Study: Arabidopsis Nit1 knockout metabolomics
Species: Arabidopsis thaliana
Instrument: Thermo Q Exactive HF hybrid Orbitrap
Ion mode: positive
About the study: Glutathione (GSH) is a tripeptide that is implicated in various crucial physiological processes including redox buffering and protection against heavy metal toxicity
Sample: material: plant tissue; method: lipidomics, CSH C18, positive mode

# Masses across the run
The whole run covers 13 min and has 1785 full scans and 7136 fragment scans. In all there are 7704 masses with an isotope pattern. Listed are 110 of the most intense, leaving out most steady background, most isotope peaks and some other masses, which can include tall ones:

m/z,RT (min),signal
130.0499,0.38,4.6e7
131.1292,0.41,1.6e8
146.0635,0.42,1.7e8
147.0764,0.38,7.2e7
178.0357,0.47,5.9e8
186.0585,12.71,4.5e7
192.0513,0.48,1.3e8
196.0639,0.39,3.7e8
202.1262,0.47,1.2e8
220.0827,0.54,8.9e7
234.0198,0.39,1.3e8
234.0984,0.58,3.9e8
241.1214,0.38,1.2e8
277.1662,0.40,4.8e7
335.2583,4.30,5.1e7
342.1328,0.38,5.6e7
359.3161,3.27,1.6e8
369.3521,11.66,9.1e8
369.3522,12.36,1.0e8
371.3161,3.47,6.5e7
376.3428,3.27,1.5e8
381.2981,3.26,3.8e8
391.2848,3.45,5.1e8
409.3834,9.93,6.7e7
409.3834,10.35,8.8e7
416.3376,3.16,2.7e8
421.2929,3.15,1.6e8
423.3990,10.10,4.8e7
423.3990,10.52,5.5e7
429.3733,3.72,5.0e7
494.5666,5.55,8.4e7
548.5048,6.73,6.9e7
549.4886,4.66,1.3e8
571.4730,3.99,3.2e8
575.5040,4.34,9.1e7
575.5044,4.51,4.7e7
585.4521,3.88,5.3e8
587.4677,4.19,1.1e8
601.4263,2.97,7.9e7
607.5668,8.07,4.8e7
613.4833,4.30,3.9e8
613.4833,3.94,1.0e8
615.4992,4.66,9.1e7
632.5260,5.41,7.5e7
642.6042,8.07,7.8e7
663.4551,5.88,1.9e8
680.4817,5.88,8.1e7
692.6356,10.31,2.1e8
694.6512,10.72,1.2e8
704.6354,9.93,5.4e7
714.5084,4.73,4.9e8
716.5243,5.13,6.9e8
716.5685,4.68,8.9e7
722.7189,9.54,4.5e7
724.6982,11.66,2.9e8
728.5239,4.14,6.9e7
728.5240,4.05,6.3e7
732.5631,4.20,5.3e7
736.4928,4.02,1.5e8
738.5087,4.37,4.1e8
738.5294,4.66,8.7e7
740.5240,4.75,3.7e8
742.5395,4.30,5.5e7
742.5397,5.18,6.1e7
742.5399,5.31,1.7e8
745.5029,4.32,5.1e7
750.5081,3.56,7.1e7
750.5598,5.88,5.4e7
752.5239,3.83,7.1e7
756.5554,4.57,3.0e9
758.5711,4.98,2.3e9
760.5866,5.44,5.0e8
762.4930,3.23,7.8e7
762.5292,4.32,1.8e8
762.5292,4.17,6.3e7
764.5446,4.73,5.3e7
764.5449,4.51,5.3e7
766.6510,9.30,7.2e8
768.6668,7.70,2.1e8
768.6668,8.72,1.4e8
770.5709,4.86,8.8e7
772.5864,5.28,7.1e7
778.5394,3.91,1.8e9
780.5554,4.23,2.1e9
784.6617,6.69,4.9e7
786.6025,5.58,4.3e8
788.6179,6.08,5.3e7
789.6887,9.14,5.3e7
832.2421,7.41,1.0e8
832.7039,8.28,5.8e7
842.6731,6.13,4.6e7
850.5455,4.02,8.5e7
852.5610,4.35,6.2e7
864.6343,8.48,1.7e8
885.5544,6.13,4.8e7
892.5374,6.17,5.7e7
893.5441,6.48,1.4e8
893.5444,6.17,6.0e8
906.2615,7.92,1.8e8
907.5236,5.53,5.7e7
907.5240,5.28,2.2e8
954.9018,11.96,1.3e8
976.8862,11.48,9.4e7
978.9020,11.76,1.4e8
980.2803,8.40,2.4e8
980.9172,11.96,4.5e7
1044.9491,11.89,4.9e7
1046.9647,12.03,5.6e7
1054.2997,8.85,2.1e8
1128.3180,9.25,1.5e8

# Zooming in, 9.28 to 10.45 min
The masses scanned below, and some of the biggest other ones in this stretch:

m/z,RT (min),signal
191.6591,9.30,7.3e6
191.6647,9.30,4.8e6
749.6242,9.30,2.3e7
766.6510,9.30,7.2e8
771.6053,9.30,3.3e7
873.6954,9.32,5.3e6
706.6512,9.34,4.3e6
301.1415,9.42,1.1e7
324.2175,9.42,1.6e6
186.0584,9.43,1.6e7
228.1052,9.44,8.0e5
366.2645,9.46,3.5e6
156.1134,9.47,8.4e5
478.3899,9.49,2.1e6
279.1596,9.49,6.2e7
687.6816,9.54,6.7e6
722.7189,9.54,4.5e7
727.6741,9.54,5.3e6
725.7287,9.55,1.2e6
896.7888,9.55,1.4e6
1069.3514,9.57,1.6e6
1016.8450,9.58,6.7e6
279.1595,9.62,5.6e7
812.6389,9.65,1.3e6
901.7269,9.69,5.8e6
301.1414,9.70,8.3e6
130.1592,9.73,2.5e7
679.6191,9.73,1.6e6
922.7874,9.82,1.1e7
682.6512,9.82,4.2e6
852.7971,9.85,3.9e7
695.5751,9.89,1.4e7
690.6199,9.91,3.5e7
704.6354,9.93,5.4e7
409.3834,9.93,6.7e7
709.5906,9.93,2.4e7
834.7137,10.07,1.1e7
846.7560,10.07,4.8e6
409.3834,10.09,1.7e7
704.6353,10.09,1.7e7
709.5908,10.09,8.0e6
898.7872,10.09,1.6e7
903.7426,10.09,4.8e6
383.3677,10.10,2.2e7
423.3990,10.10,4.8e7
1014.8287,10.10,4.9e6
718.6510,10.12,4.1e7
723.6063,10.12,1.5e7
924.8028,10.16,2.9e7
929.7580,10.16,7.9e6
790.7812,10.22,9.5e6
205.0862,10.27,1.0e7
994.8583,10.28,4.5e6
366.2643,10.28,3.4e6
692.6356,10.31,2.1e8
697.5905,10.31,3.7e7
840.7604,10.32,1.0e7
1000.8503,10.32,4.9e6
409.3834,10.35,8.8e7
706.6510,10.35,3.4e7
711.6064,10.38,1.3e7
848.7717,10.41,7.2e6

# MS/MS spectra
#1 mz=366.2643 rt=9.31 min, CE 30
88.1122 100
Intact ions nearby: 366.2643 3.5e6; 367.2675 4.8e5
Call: Ion formula C21H36NO4+; adduct and structure open. A better scan would help confirm this.
Peaks: m/z 88.1122 C5H14N+

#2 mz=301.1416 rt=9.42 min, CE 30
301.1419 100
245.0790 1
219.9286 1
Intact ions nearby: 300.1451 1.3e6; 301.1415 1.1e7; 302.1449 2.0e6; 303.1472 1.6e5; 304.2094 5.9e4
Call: Tentative composition C16H22NaO4+.

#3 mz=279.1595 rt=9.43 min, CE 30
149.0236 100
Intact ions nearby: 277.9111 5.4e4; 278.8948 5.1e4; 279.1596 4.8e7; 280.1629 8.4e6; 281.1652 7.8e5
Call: [M+H]+ of C16H22O4; a weak lead is Dibutyl phthalate, CCCCOC(=O)c1ccccc1C(=O)OCCCC or something close to it. Class: Benzene and substituted derivatives.
Possible structures for C16H22O4 [M+H]+ (probability): Dibutyl phthalate, CCCCOC(=O)c1ccccc1C(=O)OCCCC (0.48) | Diisobutyl phthalate, CC(C)COC(=O)c1ccccc1C(=O)OCC(C)C (0.06) | Octyl hydrogen phthalate, CCCCCCCCOC(=O)c1ccccc1C(=O)O (0.05) | not listed (0.41)
Peaks: m/z 149.0236 C8H5O3+

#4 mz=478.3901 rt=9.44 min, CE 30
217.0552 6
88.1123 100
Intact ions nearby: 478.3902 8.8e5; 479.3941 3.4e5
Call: Tentative composition C29H52NO4+. Class: Steroids and steroid derivatives. A better scan would help confirm this.
Peaks: m/z 88.1123 C5H14N+

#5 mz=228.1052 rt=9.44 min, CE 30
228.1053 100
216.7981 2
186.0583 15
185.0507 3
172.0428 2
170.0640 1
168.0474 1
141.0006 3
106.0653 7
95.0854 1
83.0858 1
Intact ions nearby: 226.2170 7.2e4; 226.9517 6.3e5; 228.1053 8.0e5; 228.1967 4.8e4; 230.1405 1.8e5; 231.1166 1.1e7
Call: Mass differences fit C3H6 to 186.0583, C4H8 to 172.0428. Formula candidates: C11H18NO2S+, score 0.70. The first would be C11H17NO2S as [M+H]+. Assuming C11H18NO2S+: fragments: 186.0583 C8H12NO2S+, 172.0428 C7H10NO2S+, 170.0640 C8H12NOS+, 168.0474 C8H10NOS+, 141.0006 C6H5O2S+, 106.0653 C7H8N+, 95.0854 C7H11+, 83.0858 C6H11+.

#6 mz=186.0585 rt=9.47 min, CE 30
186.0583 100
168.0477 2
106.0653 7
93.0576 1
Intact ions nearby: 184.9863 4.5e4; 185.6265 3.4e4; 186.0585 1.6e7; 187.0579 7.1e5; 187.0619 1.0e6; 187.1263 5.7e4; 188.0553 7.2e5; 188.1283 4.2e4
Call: Tentative composition C8H12NO2S+. The call may need more than this one scan.
Peaks: m/z 93.0576 C6H7N+• | m/z 106.0653 C7H8N+ (CH4O2S lost) | m/z 168.0477 C8H10NOS+ (H2O lost) | m/z 186.0583 C8H12NO2S+ (precursor)

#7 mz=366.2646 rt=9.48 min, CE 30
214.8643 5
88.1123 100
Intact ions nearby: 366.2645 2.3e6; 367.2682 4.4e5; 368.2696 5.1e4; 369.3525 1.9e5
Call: Tentative composition C21H36NO4+.
Peaks: m/z 88.1123 C5H14N+

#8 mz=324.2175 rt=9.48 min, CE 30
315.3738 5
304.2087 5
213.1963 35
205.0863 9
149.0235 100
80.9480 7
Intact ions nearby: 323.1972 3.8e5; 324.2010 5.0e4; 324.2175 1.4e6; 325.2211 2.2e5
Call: Ion C18H30NO4+, likely [M+NH4]+ of C18H26O4; structure open. Class: Benzene and substituted derivatives.
Possible structures for C18H26O4 [M+NH4]+ (probability): 1-O-butyl 2-O-hexyl benzene-1,2-dicarboxylate, CCCCCCOC(=O)c1ccccc1C(=O)OCCCC (0.12) | not listed (0.88)
Peaks: m/z 149.0235 C8H5O3+

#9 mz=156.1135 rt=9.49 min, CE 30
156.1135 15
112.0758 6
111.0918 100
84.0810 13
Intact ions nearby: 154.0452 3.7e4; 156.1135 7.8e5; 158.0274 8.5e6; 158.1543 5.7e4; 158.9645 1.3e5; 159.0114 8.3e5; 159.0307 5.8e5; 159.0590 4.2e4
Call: Ion C7H14N3O+, likely [M+H]+ of C7H13N3O; structure open. Class: Carboxylic acids and derivatives.
Peaks: m/z 84.0810 C5H10N+ (C2H4N2O lost) | m/z 111.0918 C6H11N2+ (CH3NO lost) | m/z 112.0758 C6H10NO+ (CH4N2 lost) | m/z 156.1135 C7H14N3O+ (precursor)

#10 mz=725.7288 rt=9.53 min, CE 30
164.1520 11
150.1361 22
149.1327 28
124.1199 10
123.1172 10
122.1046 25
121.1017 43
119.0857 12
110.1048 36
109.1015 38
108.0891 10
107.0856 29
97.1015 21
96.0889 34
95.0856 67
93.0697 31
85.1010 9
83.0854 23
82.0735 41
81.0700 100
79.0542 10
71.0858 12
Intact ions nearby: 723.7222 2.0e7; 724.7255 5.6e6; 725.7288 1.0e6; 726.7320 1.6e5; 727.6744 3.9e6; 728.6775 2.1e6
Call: By mass alone: 149.1327 C11H17+, 123.1172 C9H15+, 119.0857 C9H11+, 109.1015 C8H13+, 107.0856 C8H11+, 97.1015 C7H13+, 95.0856 C7H11+, 93.0697 C7H9+, 85.1010 C6H13+, 83.0854 C6H11+, 81.0700 C6H9+, 79.0542 C6H7+, 71.0858 C5H11+. Formula candidates: C49H93N2O+, score 0.29.

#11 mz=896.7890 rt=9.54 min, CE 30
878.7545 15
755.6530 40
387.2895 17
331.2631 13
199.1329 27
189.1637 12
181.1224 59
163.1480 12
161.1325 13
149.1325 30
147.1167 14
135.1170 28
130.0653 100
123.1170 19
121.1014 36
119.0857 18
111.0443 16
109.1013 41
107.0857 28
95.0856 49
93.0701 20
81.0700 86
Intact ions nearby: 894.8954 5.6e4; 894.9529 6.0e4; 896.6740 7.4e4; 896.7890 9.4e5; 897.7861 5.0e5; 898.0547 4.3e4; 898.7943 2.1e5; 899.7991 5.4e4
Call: By mass alone: 163.1480 C12H19+, 161.1325 C12H17+, 149.1325 C11H17+, 147.1167 C11H15+, 130.0653 C9H8N+, 123.1170 C9H15+, 119.0857 C9H11+, 111.0443 C6H7O2+, 109.1013 C8H13+, 107.0857 C8H11+, 95.0856 C7H11+, 93.0701 C7H9+, 81.0700 C6H9+. Often a marker: 130.0653 (indole methylene); isomers are possible.

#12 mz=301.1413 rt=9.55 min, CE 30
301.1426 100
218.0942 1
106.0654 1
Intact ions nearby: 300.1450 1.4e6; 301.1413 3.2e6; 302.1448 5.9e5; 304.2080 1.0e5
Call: Ion formula C16H22NaO4+; adduct and structure open. A better scan would help confirm this.

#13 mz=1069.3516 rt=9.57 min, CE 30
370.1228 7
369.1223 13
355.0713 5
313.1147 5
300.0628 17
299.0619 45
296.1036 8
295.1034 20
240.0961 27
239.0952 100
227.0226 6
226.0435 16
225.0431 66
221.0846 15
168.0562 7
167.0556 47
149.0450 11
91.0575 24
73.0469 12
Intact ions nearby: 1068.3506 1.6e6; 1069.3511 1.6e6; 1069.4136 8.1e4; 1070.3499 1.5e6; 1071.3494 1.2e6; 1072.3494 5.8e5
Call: Likely siloxane background ion.

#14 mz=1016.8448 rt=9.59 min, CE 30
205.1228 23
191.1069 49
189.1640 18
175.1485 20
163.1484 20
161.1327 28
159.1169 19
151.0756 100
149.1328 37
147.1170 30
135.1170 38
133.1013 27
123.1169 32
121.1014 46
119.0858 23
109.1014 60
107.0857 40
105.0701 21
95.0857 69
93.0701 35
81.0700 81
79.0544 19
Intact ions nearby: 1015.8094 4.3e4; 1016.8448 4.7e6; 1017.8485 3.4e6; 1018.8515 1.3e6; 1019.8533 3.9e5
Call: By mass alone: 163.1484 C12H19+, 161.1327 C12H17+, 159.1169 C12H15+, 151.0756 C9H11O2+, 149.1328 C11H17+, 147.1170 C11H15+, 133.1013 C10H13+, 123.1169 C9H15+, 119.0858 C9H11+, 109.1014 C8H13+, 107.0857 C8H11+, 105.0701 C8H9+, 95.0857 C7H11+, 93.0701 C7H9+, 81.0700 C6H9+, 79.0544 C6H7+.

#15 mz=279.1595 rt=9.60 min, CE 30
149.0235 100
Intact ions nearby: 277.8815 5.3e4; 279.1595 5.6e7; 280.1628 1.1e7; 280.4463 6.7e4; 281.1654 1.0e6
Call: [M+H]+ of C16H22O4; a weak lead is Dibutyl phthalate, CCCCOC(=O)c1ccccc1C(=O)OCCCC or something close to it. Class: Benzene and substituted derivatives. A better scan would help confirm this.
Possible structures for C16H22O4 [M+H]+ (probability): Dibutyl phthalate, CCCCOC(=O)c1ccccc1C(=O)OCCCC (0.44) | Diisobutyl phthalate, CC(C)COC(=O)c1ccccc1C(=O)OCC(C)C (0.06) | Octyl hydrogen phthalate, CCCCCCCCOC(=O)c1ccccc1C(=O)O (0.05) | Butyl isobutyl phthalate, CCCCOC(=O)c1ccccc1C(=O)OCC(C)C (0.03) | not listed (0.42)
Peaks: m/z 149.0235 C8H5O3+

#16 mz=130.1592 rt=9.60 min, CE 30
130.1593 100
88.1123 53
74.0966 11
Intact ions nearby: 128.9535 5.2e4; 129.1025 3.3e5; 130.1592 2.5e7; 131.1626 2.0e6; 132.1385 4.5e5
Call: Ion formula C8H20N+; adduct and structure open. Class: Organonitrogen compounds.
Peaks: m/z 74.0966 C4H12N+ (C4H8 lost) | m/z 88.1123 C5H14N+ (C3H6 lost) | m/z 130.1593 C8H20N+ (precursor)

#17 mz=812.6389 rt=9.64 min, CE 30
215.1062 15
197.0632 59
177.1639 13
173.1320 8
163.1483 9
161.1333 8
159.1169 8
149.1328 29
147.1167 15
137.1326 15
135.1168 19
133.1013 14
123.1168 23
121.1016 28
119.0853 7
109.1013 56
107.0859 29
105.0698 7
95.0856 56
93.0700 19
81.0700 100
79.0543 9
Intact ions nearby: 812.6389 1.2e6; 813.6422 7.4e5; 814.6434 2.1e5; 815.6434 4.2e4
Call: By mass alone: 163.1483 C12H19+, 159.1169 C12H15+, 149.1328 C11H17+, 147.1167 C11H15+, 137.1326 C10H17+, 133.1013 C10H13+, 123.1168 C9H15+, 119.0853 C9H11+, 109.1013 C8H13+, 107.0859 C8H11+, 105.0698 C8H9+, 95.0856 C7H11+, 93.0700 C7H9+, 81.0700 C6H9+, 79.0543 C6H7+.

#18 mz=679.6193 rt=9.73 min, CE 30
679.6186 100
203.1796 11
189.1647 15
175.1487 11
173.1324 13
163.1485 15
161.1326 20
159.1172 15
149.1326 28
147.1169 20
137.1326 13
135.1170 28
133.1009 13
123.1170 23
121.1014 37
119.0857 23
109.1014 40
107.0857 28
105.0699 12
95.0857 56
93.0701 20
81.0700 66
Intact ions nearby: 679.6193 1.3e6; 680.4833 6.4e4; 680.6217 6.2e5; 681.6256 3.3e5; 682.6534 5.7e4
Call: Formula candidates: C50H79+, score 0.58. The first would be C50H78 as [M+H]+. Assuming C50H79+: fragments: 203.1796 C15H23+, 189.1647 C14H21+, 175.1487 C13H19+, 173.1324 C13H17+, 163.1485 C12H19+, 161.1326 C12H17+, 159.1172 C12H15+, 149.1326 C11H17+, 147.1169 C11H15+, 137.1326 C10H17+, 133.1009 C10H13+, 123.1170 C9H15+, 119.0857 C9H11+, 109.1014 C8H13+, 107.0857 C8H11+, 105.0699 C8H9+, 95.0857 C7H11+, 93.0701 C7H9+, 81.0700 C6H9+.

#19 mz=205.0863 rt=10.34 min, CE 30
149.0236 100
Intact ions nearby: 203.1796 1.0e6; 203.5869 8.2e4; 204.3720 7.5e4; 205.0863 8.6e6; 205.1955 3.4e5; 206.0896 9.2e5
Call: Ion formula C12H13O3+; adduct and structure open.
Peaks: m/z 149.0236 C8H5O3+ (C4H8 lost)

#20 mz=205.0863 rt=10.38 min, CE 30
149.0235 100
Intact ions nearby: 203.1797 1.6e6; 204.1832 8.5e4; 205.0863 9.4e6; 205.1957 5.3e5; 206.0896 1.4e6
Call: Ion formula C12H13O3+; adduct and structure open.
Peaks: m/z 149.0235 C8H5O3+ (C4H8 lost)

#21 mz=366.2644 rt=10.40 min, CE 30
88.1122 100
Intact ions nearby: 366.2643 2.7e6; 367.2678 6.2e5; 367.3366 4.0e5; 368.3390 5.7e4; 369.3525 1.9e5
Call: Ion formula C21H36NO4+; adduct and structure open.
Peaks: m/z 88.1122 C5H14N+

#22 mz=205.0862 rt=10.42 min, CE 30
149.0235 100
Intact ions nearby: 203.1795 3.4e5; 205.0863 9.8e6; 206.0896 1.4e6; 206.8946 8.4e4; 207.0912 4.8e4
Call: Ion formula C12H13O3+; adduct and structure open.
Possible structures for C12H14O4 [M+H-H2O]+ (probability): Monobutyl phthalate, CCCCOC(=O)c1ccccc1C(=O)O (0.10) | not listed (0.90)
Peaks: m/z 149.0235 C8H5O3+ (C4H8 lost)

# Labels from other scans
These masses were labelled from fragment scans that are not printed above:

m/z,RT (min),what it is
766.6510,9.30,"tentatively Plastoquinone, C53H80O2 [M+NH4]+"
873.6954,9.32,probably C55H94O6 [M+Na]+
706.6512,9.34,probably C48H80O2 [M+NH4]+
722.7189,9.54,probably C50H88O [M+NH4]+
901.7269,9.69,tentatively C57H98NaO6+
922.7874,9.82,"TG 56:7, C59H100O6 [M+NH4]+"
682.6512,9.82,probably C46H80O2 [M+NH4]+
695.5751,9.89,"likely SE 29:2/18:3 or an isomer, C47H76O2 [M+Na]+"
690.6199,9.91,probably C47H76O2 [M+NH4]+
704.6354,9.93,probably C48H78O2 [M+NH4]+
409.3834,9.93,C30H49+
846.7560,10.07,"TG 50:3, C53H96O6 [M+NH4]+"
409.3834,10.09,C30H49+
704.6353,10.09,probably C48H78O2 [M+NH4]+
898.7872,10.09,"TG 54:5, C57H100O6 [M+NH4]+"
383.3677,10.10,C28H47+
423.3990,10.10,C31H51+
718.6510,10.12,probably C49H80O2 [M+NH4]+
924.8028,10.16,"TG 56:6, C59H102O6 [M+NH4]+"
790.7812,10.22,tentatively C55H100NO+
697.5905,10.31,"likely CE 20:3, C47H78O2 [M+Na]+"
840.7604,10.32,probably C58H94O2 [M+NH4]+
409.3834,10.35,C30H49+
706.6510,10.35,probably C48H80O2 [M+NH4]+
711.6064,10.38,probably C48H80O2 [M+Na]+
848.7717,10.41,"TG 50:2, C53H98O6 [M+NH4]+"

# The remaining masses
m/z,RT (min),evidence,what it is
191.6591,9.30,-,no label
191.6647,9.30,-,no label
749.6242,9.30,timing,probably [M+H]+ of the molecule that gives 766.6510 (tentatively Plastoquinone)
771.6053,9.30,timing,probably [M+Na]+ of the molecule that gives 766.6510 (tentatively Plastoquinone)
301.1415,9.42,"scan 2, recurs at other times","tentatively C16H22NaO4+ (perhaps background, or a peak's tail)"
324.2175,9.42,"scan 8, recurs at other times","probably C18H26O4 [M+NH4]+ (perhaps background, or a peak's tail)"
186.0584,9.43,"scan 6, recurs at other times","tentatively C8H12NO2S+ (perhaps background, or a peak's tail)"
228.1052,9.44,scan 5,no label
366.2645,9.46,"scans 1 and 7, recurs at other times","probably C21H36NO4+ (perhaps background, or a peak's tail)"
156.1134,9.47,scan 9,probably C7H13N3O [M+H]+
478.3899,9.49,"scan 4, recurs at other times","tentatively C29H52NO4+ (perhaps background, or a peak's tail)"
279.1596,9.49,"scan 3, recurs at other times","tentatively Dibutyl phthalate or an isomer, C16H22O4 [M+H]+, usually a lab contaminant (perhaps background, or a peak's tail)"
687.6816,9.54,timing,probably [M+H-H2O]+ of the molecule that gives 722.7189 (C50H88O)
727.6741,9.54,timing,probably [M+Na]+ of the molecule that gives 722.7189 (C50H88O)
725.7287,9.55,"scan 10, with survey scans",probably an isotope peak of 722.7189
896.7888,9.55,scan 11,no label
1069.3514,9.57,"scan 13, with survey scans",probably an isotope peak of 1068.3507
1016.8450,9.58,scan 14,no label
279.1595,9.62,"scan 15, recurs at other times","tentatively Dibutyl phthalate or an isomer, C16H22O4 [M+H]+, usually a lab contaminant (perhaps background, or a peak's tail)"
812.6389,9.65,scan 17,no label
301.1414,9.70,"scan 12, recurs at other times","probably C16H22NaO4+ (perhaps background, or a peak's tail)"
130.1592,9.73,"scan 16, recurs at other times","C8H20N+ (perhaps background, or a peak's tail)"
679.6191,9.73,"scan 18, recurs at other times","no label (perhaps background, or a peak's tail)"
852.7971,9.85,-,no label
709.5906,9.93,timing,probably [M+Na]+ of the molecule that gives 704.6354 (C48H78O2)
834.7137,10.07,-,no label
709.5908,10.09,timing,probably [M+Na]+ of the molecule that gives 704.6353 (C48H78O2)
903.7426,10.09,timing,probably [M+Na]+ of the molecule that gives 898.7872 (TG 54:5)
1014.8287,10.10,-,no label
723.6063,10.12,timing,probably [M+Na]+ of the molecule that gives 718.6510 (C49H80O2)
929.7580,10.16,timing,probably [M+Na]+ of the molecule that gives 924.8028 (TG 56:6)
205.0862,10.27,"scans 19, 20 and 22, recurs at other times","C12H13O3+ (perhaps background, or a peak's tail)"
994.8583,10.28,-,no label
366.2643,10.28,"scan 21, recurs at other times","C21H36NO4+ (perhaps background, or a peak's tail)"
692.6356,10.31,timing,probably [M+NH4]+ of the molecule that gives 697.5905 (likely CE 20:3)
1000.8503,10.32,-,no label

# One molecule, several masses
- At 9.30 min, 3 masses probably come from one molecule, tentatively Plastoquinone (C53H80O2): 766.6510 [M+NH4]+, 749.6242 [M+H]+ and 771.6053 [M+Na]+.
- At 9.54 min, 3 masses probably come from one molecule, C50H88O: 722.7189 [M+NH4]+, 727.6741 [M+Na]+ and 687.6816 [M+H-H2O]+.
- At 9.93 min, 2 masses probably come from one molecule, C48H78O2: 704.6354 [M+NH4]+ and 709.5906 [M+Na]+.
- At 10.09 min, 2 masses probably come from one molecule, TG 54:5 (C57H100O6): 898.7872 [M+NH4]+ and 903.7426 [M+Na]+.
- At 10.09 min, 2 masses probably come from one molecule, C48H78O2: 704.6353 [M+NH4]+ and 709.5908 [M+Na]+.
- At 10.12 min, 2 masses probably come from one molecule, C49H80O2: 718.6510 [M+NH4]+ and 723.6063 [M+Na]+.
- At 10.16 min, 2 masses probably come from one molecule, TG 56:6 (C59H102O6): 924.8028 [M+NH4]+ and 929.7580 [M+Na]+.
- At 10.31 min, 2 masses probably come from one molecule, likely CE 20:3 (C47H78O2): 697.5905 [M+Na]+ and 692.6356 [M+NH4]+.